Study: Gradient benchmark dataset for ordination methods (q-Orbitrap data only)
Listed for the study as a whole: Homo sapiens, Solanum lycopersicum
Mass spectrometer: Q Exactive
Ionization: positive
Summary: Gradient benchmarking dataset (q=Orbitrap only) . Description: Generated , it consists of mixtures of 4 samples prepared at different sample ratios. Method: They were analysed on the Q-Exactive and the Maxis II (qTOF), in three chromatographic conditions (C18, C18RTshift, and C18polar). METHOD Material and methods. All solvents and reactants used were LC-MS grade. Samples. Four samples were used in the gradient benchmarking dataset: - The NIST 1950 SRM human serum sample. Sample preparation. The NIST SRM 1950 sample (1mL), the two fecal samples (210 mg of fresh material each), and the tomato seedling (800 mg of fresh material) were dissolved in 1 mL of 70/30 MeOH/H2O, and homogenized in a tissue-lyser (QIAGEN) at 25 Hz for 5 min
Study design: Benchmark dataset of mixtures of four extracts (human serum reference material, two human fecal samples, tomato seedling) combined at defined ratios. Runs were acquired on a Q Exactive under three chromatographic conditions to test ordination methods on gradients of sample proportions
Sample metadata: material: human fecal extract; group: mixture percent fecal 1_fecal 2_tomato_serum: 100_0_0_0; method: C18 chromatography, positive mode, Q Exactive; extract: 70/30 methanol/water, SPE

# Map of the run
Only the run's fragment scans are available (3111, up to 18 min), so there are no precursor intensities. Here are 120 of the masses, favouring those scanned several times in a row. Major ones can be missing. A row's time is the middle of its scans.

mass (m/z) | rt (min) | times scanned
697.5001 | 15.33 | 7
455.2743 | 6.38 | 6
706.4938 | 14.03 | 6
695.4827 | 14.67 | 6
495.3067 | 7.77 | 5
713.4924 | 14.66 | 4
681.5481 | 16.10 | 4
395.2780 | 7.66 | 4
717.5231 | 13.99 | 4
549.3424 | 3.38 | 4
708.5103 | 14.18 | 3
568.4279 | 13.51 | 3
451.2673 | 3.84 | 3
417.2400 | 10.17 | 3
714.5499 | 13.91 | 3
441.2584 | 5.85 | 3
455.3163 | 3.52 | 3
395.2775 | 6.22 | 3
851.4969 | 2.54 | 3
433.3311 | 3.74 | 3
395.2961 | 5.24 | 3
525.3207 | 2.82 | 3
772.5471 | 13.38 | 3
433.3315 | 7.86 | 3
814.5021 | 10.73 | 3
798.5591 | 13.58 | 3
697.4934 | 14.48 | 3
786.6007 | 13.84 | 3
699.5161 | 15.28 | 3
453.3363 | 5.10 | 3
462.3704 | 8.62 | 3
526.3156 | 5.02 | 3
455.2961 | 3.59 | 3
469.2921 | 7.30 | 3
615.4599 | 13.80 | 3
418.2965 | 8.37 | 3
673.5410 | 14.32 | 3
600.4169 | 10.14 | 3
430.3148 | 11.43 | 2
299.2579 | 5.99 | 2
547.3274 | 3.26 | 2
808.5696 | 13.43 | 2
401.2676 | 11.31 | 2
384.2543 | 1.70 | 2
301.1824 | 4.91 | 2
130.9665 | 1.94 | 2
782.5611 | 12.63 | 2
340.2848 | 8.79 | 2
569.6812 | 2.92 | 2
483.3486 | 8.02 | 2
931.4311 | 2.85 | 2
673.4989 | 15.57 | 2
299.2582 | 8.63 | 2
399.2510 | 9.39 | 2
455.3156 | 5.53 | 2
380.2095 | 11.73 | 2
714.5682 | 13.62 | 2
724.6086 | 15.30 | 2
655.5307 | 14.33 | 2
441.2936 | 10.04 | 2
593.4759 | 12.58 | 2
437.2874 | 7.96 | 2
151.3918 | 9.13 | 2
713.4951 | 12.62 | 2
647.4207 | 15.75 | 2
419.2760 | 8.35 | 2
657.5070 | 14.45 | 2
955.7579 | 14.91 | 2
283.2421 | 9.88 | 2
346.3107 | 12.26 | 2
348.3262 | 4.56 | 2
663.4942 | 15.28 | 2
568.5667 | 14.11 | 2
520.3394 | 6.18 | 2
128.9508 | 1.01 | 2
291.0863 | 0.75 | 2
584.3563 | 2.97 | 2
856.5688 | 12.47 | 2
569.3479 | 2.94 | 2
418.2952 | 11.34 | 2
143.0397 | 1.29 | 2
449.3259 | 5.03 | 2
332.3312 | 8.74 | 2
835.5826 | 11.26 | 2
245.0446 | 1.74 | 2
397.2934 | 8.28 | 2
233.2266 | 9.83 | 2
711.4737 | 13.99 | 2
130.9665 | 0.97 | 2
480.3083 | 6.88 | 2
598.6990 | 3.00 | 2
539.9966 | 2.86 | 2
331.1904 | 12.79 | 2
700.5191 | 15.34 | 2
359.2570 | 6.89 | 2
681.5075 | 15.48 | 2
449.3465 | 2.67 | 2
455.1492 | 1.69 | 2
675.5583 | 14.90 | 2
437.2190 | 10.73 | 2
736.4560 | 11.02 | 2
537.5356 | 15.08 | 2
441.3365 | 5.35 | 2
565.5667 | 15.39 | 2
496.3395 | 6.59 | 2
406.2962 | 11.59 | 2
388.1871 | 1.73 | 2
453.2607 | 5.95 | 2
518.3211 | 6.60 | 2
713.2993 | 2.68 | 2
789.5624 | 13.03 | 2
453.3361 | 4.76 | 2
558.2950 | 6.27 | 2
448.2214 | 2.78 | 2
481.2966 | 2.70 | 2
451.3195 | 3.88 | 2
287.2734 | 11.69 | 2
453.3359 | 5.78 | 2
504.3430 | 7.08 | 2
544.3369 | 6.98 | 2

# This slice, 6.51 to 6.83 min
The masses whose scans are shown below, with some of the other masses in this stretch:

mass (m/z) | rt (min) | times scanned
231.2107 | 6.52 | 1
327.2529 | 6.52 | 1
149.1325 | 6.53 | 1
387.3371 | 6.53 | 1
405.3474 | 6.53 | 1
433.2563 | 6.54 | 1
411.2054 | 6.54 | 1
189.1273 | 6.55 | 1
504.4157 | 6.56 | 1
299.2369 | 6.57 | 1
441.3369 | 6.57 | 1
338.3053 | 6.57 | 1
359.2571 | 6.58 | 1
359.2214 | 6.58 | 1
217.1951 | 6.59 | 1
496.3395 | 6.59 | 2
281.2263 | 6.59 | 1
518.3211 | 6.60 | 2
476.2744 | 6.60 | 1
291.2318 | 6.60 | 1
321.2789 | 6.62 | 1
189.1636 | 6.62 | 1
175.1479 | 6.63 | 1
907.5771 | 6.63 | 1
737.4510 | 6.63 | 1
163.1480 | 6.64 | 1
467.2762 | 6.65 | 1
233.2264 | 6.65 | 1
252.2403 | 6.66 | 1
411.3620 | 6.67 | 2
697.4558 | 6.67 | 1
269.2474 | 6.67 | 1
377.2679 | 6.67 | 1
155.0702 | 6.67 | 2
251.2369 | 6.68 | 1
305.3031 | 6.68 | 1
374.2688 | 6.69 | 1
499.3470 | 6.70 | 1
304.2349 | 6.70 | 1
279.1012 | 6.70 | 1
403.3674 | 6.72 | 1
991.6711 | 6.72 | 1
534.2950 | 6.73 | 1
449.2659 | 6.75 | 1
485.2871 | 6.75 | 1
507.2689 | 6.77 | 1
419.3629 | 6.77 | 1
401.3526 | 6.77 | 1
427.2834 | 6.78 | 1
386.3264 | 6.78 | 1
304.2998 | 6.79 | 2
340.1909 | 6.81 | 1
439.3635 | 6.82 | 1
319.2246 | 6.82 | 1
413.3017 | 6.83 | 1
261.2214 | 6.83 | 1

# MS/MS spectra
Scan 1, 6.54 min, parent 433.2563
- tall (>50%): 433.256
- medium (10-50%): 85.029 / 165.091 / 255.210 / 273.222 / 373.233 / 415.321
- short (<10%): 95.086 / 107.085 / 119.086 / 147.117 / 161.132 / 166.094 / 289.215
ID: Low-mass fragments fit 165.091 C10H13O2+, 161.132 C12H17+, 147.117 C11H15+, 119.086 C9H11+, 107.085 C8H11+, 95.086 C7H11+, 85.029 C4H5O2+.

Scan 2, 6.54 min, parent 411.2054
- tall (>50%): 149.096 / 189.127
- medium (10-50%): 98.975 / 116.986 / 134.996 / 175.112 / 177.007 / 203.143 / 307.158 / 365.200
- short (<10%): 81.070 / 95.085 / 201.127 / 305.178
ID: Mass differences fit CH2O2 to 365.200. Low-mass fragments fit 149.096 C10H13O+, 95.085 C7H11+, 81.070 C6H9+.

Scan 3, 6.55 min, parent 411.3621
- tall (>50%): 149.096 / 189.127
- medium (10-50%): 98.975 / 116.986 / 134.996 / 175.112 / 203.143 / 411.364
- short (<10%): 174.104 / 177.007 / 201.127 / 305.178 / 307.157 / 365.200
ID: Low-mass fragments fit 149.096 C10H13O+. Tentative formulas, best first: C29H47O+, score 0.46.

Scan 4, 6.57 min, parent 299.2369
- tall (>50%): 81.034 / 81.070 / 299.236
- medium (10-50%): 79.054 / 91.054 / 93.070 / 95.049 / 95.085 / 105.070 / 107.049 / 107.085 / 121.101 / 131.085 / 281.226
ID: Composition C21H31O+; not identified further.
Fragment ions:
  79.054 C6H7+
  81.034 C5H5O+
  81.070 C6H9+
  91.054 C7H7+
  93.070 C7H9+
  95.049 C6H7O+
  95.085 C7H11+
  105.070 C8H9+
  107.049 C7H7O+
  107.085 C8H11+
  131.085 C10H11+
  281.226 C21H29+
  299.236 precursor

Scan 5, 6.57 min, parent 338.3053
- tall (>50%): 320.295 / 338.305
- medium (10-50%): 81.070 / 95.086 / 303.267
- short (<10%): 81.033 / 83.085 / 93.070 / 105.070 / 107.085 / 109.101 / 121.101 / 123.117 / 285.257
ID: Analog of rosiptor (C=C1CCC2C(CN)C(C3(C)CCC(O)CC3CO)CCC12C); mass difference +16.0313, +CH4. Formula C21H39NO2, [M+H]+. Treat the relationship as a lead only.
Fragment ions:
  81.070 C6H9+
  83.085 C6H11+
  93.070 C7H9+
  95.086 C7H11+
  105.070 C8H9+
  107.085 C8H11+
  109.101 C8H13+
  285.257 C21H33+
  303.267 C21H35O+
  320.295 C21H38NO+
  338.305 precursor

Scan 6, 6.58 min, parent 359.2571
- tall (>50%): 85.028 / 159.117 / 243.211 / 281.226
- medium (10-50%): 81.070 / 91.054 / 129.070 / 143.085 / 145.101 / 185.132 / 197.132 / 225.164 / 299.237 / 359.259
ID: Composition C23H35O3+; not identified further.
Fragment ions:
  81.070 C6H9+
  85.028 C4H5O2+
  91.054 C7H7+
  129.070 C10H9+
  143.085 C11H11+
  145.101 C11H13+
  159.117 C12H15+
  185.132 C14H17+
  197.132 C15H17+
  225.164 C17H21+
  243.211 C18H27+
  281.226 C21H29+
  299.237 C21H31O+
  359.259 precursor

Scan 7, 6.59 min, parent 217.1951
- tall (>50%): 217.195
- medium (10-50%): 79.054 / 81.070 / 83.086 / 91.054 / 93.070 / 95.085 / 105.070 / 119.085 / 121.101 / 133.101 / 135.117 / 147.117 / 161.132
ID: Composition C16H25+; not identified further.
Fragment ions:
  79.054 C6H7+
  81.070 C6H9+
  83.086 C6H11+
  91.054 C7H7+
  93.070 C7H9+
  95.085 C7H11+
  105.070 C8H9+
  119.085 C9H11+
  147.117 C11H15+
  161.132 C12H17+
  217.195 precursor

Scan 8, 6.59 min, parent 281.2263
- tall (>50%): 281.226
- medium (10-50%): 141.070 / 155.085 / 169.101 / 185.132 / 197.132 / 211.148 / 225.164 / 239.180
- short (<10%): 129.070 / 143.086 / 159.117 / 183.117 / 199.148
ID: Composition C21H29+; not identified further.
Fragment ions:
  129.070 C10H9+
  141.070 C11H9+
  143.086 C11H11+
  155.085 C12H11+
  159.117 C12H15+
  169.101 C13H13+
  183.117 C14H15+
  185.132 C14H17+
  197.132 C15H17+
  199.148 C15H19+
  211.148 C16H19+
  225.164 C17H21+
  239.180 C18H23+
  281.226 precursor

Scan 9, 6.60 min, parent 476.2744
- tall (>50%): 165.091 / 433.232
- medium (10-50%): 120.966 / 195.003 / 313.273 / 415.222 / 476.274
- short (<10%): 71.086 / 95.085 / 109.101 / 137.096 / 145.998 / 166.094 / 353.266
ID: [M+Na]+ of C21H44NO7P. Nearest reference: LPE 16:0; the fit is partial.
Fragment ions:
  71.086 C5H11+
  95.085 C7H11+
  109.101 C8H13+
  145.998 C2H6NNaO3P+
  195.003 C3H9NaO6P+
  313.273 C19H37O3+
  353.266 C19H38NaO4+
  415.222 C19H37NaO6P+
  433.232 C19H39NaO7P+
  476.274 precursor

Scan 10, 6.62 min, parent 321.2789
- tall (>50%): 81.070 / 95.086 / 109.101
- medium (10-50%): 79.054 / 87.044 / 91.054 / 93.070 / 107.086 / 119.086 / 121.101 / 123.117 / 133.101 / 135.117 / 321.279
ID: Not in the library, but it fragments like FA 20:2 offset by +12.0000 = +C. So [M+H]+ of C21H36O2. The scaffold is a hypothesis.
Fragment ions:
  79.054 C6H7+
  81.070 C6H9+
  91.054 C7H7+
  93.070 C7H9+
  95.086 C7H11+
  107.086 C8H11+
  109.101 C8H13+
  119.086 C9H11+
  321.279 precursor

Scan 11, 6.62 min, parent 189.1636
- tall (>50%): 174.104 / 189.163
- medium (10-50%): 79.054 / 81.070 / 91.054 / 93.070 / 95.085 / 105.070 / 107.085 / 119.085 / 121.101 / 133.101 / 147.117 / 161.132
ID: Composition C14H21+; not identified further.
Fragment ions:
  79.054 C6H7+
  81.070 C6H9+
  91.054 C7H7+
  93.070 C7H9+
  95.085 C7H11+
  105.070 C8H9+
  107.085 C8H11+
  119.085 C9H11+
  147.117 C11H15+
  161.132 C12H17+
  189.163 precursor

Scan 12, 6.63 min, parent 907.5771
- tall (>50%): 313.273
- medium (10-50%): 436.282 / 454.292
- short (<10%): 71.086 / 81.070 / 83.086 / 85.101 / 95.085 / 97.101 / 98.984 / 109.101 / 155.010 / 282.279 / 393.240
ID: Appears at about the same time as scan 9, and the two masses fit one molecule, C21H44NO7P, as [M+Na]+ there and [2M+H]+ here. That would make the ion C42H89N2O14P2+.
Fragment ions:
  71.086 C5H11+
  95.085 C7H11+
  282.279 C18H36NO+
  313.273 C19H37O3+
  393.240 C19H38O6P+
  436.282 C21H43NO6P+
  454.292 C21H45NO7P+

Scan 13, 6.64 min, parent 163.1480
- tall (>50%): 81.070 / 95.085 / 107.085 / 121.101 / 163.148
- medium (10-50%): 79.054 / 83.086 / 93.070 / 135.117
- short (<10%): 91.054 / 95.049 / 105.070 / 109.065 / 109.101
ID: Composition C12H19+; not identified further.
Fragment ions:
  79.054 C6H7+
  81.070 C6H9+
  83.086 C6H11+
  91.054 C7H7+
  93.070 C7H9+
  95.085 C7H11+
  105.070 C8H9+
  107.085 C8H11+
  163.148 precursor

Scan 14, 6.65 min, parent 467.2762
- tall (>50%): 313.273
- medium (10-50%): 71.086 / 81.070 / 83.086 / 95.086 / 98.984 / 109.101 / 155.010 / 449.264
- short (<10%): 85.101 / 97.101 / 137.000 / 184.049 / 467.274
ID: Ion formula probably C22H44O8P+.
Fragment ions:
  71.086 C5H11+
  81.070 C6H9+
  83.086 C6H11+
  85.101 C6H13+
  95.086 C7H11+
  97.101 C7H13+
  98.984 H4O4P+
  109.101 C8H13+
  137.000 C3H6O4P+
  155.010 C3H8O5P+
  313.273 C19H37O3+
  467.274 precursor

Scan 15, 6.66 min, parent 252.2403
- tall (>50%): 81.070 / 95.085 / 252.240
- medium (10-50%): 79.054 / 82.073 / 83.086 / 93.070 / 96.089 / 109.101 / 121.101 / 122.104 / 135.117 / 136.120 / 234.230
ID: Composition C17H31O+; not identified further. What was isolated is the M+1 isotope of that ion.

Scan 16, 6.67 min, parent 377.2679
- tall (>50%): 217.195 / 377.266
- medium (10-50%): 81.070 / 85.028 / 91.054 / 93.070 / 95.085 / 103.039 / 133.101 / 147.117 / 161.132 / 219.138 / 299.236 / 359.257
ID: Ion formula probably C21H38NaO4+.
Fragment ions:
  81.070 C6H9+
  85.028 C4H5O2+
  91.054 C7H7+
  93.070 C7H9+
  95.085 C7H11+
  103.039 C4H7O3+
  147.117 C11H15+
  161.132 C12H17+
  217.195 C16H25+
  299.236 C21H31O+
  377.266 precursor

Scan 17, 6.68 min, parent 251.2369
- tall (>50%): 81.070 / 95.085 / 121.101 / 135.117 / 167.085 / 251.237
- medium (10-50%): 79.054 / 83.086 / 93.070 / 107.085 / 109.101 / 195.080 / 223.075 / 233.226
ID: Composition C17H31O+; not identified further.
Fragment ions:
  79.054 C6H7+
  81.070 C6H9+
  83.086 C6H11+
  93.070 C7H9+
  95.085 C7H11+
  107.085 C8H11+
  109.101 C8H13+
  233.226 C17H29+
  251.237 precursor

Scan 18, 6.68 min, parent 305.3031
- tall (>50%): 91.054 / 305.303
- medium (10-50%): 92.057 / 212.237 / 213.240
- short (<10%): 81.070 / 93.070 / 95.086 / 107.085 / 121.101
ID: Likely Benzododecinium, CCCCCCCCCCCC[N+](C)(C)Cc1ccccc1 or a close isomer (C21H38N, [M]+). What was isolated is the M+1 isotope of that ion.

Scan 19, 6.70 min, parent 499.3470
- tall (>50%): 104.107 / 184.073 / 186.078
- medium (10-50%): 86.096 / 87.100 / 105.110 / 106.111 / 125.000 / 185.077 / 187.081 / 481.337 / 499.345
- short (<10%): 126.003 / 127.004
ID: Mass differences fit H2O to 481.337. Low-mass fragments fit 104.107 C5H14NO+, 86.096 C5H12N+. Commonly read as 104.107 (choline), though other structures fit.

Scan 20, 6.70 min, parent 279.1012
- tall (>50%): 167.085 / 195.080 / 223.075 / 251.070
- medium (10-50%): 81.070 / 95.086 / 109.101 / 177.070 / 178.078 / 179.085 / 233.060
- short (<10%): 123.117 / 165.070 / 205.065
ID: Ion C18H15O3+, likely [M+H]+ of C18H14O3; structure open.
Fragment ions:
  81.070 C6H9+
  165.070 C13H9+
  167.085 C13H11+
  177.070 C14H9+
  178.078 C14H10+•
  179.085 C14H11+
  195.080 C14H11O+
  205.065 C15H9O+
  223.075 C15H11O2+
  233.060 C16H9O2+
  251.070 C16H11O3+
Candidates, with the chance of each:
  0.49 2-ethoxy-3-phenylnaphthalene-1,4-dione, CCOC1=C(c2ccccc2)C(=O)c2ccccc2C1=O as [M+H]+
  0.07 2-ethoxy-6-phenylnaphthalene-1,4-dione, CCOC1=CC(=O)c2cc(-c3ccccc3)ccc2C1=O as [M+H]+
  0.04 ethyl 2-[3-(2-hydroxyphenyl)prop-2-enoyl]benzoate, CCOC(=O)c1ccccc1C(=O)C=Cc1ccccc1O as [M+H-H2O]+
  0.03 CCOC1=C(c2ccccc2)C(=O)C(=O)c2ccccc21 as [M+H]+ (in silico)
  0.37 not listed

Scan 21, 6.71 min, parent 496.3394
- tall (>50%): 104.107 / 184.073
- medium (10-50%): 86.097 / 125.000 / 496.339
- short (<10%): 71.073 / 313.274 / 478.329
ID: Lipid: LPC 16:0 (C24H50NO7P, [M+H]+).
Fragment ions:
  86.097 C5H12N+
  104.107 C5H14NO+
  125.000 C2H6O4P+
  184.073 C5H15NO4P+
  478.329 C24H49NO6P+
  496.339 precursor

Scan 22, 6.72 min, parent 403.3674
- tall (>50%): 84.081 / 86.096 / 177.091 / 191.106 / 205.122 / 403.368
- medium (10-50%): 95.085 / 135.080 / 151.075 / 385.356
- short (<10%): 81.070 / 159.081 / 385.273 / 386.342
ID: Mass differences fit H2O to 385.356. Low-mass fragments fit 135.080 C9H11O+, 95.085 C7H11+, 86.096 C5H12N+, 84.081 C5H10N+, 81.070 C6H9+. Commonly read as 86.096 (leucine or isoleucine immonium), 84.081 (lysine or pipecolate immonium), though other structures fit.

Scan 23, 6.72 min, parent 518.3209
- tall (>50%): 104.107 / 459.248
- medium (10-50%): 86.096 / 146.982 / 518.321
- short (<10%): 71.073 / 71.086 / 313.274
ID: Comes out with scan 21, and the two masses fit one molecule, C24H50NO7P, as [M+H]+ there and [M+Na]+ here. C24H50NO7P, seen as [M+Na]+: LPC 16:0.
Fragment ions:
  86.096 C5H12N+
  104.107 C5H14NO+
  146.982 C2H5NaO4P+
  313.274 C19H37O3+
  459.248 C21H41NaO7P+
  518.321 precursor

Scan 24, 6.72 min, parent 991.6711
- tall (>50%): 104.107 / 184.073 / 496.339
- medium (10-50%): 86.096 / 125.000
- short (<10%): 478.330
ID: Composition C48H101N2O14P2+; not identified further.
Fragment ions:
  86.096 C5H12N+
  104.107 C5H14NO+
  125.000 C2H6O4P+
  184.073 C5H15NO4P+
  478.330 C24H49NO6P+
  496.339 C24H51NO7P+

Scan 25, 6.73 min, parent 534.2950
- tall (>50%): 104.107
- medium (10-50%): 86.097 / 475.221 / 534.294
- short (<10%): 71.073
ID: Likely the lipid LPC 16:0 (C24H50NO7P, [M+K]+).
Fragment ions:
  86.097 C5H12N+
  104.107 C5H14NO+
  475.221 C21H41KO7P+
  534.294 precursor

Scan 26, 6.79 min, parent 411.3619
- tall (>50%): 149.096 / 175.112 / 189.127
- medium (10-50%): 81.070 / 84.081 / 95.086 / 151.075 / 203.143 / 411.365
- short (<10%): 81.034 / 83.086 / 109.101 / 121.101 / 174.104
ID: Low-mass fragments fit 151.075 C9H11O2+, 149.096 C10H13O+, 109.101 C8H13+, 95.086 C7H11+, 84.081 C5H10N+, 83.086 C6H11+, 81.070 C6H9+, 81.034 C5H5O+.

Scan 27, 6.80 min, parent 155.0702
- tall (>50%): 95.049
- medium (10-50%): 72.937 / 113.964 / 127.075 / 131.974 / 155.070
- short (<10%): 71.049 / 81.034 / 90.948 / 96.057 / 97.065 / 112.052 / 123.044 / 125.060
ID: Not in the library, but it fragments like 3,4-Dimethoxy-5-hydroxybenzaldehyde (COc1cc(C=O)cc(O)c1OC) offset by -27.9949 = -CO. Likely C8H10O3, observed as [M+H]+. The link is tentative.
Fragment ions:
  95.049 C6H7O+
  123.044 C7H7O2+
  127.075 C7H11O2+
  155.070 precursor

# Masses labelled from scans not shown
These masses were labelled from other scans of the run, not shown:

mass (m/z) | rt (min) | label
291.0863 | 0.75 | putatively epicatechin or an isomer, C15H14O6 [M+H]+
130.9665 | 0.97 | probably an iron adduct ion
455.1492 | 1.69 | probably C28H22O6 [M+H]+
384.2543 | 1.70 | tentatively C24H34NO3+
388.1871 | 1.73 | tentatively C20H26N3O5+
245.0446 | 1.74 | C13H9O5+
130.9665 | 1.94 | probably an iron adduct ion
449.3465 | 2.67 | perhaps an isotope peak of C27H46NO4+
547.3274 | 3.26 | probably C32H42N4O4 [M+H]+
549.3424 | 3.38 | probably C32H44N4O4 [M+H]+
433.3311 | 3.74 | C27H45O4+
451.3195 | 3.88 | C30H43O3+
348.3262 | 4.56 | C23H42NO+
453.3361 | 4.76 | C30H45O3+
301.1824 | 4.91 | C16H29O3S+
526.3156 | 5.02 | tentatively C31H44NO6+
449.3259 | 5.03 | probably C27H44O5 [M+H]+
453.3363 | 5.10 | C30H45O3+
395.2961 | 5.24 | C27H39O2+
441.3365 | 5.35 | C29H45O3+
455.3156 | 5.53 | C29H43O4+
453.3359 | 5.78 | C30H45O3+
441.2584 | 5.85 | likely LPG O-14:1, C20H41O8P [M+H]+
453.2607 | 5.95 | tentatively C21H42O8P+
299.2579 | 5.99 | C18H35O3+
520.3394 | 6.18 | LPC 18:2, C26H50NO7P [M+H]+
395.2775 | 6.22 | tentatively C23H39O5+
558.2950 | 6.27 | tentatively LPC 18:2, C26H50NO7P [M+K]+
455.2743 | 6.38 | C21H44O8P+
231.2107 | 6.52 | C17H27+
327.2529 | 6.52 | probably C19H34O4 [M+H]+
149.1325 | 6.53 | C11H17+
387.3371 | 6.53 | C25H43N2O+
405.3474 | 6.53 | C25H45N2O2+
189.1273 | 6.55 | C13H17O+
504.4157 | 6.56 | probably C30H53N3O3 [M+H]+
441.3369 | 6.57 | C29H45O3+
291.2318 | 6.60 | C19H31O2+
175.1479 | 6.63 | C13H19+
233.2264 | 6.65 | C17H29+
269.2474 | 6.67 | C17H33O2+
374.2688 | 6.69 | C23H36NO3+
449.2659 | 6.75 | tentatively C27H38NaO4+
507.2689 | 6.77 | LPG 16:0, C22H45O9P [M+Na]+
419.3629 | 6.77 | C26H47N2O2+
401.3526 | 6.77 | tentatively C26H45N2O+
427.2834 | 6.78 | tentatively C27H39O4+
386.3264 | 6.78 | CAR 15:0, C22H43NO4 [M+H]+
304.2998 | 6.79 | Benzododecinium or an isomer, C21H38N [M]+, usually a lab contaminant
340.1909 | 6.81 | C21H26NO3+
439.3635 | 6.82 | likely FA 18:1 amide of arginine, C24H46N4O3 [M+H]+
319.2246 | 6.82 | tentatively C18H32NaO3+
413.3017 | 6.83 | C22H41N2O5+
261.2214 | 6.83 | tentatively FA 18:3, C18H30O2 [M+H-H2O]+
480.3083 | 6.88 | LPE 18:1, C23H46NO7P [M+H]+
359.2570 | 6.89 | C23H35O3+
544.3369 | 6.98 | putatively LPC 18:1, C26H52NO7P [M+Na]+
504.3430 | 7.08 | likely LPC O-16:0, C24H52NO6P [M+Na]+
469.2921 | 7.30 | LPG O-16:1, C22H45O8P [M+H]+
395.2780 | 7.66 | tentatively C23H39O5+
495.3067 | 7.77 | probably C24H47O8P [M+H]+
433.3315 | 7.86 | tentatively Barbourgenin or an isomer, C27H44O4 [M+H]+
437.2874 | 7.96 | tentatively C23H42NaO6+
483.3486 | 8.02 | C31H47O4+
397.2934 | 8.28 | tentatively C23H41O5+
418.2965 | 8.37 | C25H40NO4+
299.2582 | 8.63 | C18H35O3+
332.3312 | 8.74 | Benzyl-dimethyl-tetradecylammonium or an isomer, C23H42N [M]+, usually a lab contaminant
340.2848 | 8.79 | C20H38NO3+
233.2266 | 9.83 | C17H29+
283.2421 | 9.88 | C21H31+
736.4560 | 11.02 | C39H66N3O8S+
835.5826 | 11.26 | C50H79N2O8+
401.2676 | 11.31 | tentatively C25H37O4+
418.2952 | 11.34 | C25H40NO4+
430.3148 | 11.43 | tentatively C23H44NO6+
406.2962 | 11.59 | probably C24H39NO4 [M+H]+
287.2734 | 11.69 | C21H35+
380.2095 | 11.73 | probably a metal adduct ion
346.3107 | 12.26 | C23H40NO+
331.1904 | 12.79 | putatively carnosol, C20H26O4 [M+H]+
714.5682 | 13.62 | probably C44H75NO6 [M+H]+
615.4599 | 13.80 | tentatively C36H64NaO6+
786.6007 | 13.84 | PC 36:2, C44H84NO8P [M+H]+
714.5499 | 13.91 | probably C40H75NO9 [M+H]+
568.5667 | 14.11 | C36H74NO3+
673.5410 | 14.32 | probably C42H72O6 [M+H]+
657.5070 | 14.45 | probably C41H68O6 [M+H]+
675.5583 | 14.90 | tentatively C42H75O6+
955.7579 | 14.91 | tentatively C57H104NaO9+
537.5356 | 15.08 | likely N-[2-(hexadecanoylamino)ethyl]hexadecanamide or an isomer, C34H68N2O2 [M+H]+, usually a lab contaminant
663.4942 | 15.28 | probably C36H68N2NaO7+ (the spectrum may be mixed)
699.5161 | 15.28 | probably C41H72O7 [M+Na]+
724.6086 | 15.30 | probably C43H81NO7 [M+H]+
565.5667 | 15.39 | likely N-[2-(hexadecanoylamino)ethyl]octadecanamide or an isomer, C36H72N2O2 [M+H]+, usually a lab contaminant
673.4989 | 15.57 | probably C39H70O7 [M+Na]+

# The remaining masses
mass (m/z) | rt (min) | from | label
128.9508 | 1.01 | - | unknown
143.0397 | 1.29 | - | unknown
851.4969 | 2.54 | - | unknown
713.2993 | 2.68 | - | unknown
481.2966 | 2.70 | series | probably a PEG-type polymer or detergent, one of a series with steps of C2H4O
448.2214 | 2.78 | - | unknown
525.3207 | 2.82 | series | probably a PEG-type polymer or detergent, one of a series with steps of C2H4O
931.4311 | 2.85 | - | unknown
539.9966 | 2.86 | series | probably a PEG-type polymer or detergent, one of a series with steps of C2H4O
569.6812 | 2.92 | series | probably a PEG-type polymer or detergent, one of a series with steps of C2H4O
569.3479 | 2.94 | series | probably a PEG-type polymer or detergent, one of a series with steps of C2H4O
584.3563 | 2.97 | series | probably a PEG-type polymer or detergent, one of a series with steps of C2H4O
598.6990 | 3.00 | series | probably a PEG-type polymer or detergent, one of a series with steps of C2H4O
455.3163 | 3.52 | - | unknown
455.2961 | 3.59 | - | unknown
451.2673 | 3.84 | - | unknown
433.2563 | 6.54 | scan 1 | unknown
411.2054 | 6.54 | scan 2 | unknown
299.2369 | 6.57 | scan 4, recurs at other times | C21H31O+ (perhaps background, or a peak's tail)
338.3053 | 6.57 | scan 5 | probably C21H39NO2 [M+H]+
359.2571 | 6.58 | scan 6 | C23H35O3+
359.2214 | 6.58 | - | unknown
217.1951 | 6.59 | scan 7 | C16H25+
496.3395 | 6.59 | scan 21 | LPC 16:0, C24H50NO7P [M+H]+
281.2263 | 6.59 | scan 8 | C21H29+
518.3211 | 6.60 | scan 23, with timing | probably [M+Na]+ of the molecule that gives 496.3395 (LPC 16:0)
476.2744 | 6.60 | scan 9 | tentatively LPE 16:0 or an isomer, C21H44NO7P [M+Na]+
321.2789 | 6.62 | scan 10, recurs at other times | probably C21H36O2 [M+H]+ (perhaps background, or a peak's tail)
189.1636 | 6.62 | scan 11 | C14H21+
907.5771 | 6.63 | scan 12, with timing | probably [2M+H]+ of the molecule that gives 476.2744 (tentatively LPE 16:0 or an isomer)
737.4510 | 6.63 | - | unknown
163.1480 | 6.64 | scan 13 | C12H19+
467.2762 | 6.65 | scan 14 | tentatively C22H44O8P+
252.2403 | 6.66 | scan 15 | perhaps an isotope peak of C17H31O+
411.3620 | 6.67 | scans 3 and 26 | unknown
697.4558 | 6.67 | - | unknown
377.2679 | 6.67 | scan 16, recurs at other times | tentatively C21H38NaO4+ (perhaps background, or a peak's tail)
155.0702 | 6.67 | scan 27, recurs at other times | probably C8H10O3 [M+H]+ (perhaps background, or a peak's tail)
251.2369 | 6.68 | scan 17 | C17H31O+
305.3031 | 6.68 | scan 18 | perhaps an isotope peak of C21H38N+
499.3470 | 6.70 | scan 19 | unknown
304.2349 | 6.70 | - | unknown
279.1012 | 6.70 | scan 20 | probably C18H14O3 [M+H]+
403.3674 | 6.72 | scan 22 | unknown
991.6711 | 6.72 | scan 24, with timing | probably [2M+H]+ of the molecule that gives 534.2950 (likely LPC 16:0)
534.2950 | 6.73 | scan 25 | likely LPC 16:0, C24H50NO7P [M+K]+
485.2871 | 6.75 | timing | probably [M+H]+ of the molecule that gives 507.2689 (LPG 16:0)
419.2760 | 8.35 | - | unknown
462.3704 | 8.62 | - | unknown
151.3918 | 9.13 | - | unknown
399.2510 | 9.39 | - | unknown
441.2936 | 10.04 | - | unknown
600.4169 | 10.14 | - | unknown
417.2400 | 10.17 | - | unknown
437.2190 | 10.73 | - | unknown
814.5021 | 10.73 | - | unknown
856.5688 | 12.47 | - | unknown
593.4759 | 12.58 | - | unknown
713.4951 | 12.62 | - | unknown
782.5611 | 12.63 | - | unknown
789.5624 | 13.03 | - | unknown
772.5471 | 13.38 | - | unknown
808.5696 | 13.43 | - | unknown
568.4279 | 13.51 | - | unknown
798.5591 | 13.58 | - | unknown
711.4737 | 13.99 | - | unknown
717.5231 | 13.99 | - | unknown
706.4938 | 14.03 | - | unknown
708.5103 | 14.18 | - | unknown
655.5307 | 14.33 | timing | probably [M+H-H2O]+ of the molecule that gives 673.5410 (C42H72O6)
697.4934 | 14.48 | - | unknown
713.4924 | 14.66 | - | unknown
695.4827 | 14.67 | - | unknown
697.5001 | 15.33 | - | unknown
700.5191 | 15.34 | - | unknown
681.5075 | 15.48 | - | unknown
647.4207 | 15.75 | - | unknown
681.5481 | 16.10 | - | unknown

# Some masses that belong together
- At 6.59 min, 2 masses probably come from one molecule, LPC 16:0 (C24H50NO7P): 496.3395 [M+H]+ and 518.3211 [M+Na]+.
- At 6.60 min, 2 masses probably come from one molecule, tentatively LPE 16:0 or an isomer (C21H44NO7P): 476.2744 [M+Na]+ and 907.5771 [2M+H]+.
- At 6.73 min, 2 masses probably come from one molecule, likely LPC 16:0 (C24H50NO7P): 534.2950 [M+K]+ and 991.6711 [2M+H]+.
- At 6.77 min, 2 masses probably come from one molecule, LPG 16:0 (C22H45O9P): 507.2689 [M+Na]+ and 485.2871 [M+H]+.
- At 14.32 min, 2 masses probably come from one molecule, C42H72O6: 673.5410 [M+H]+ and 655.5307 [M+H-H2O]+.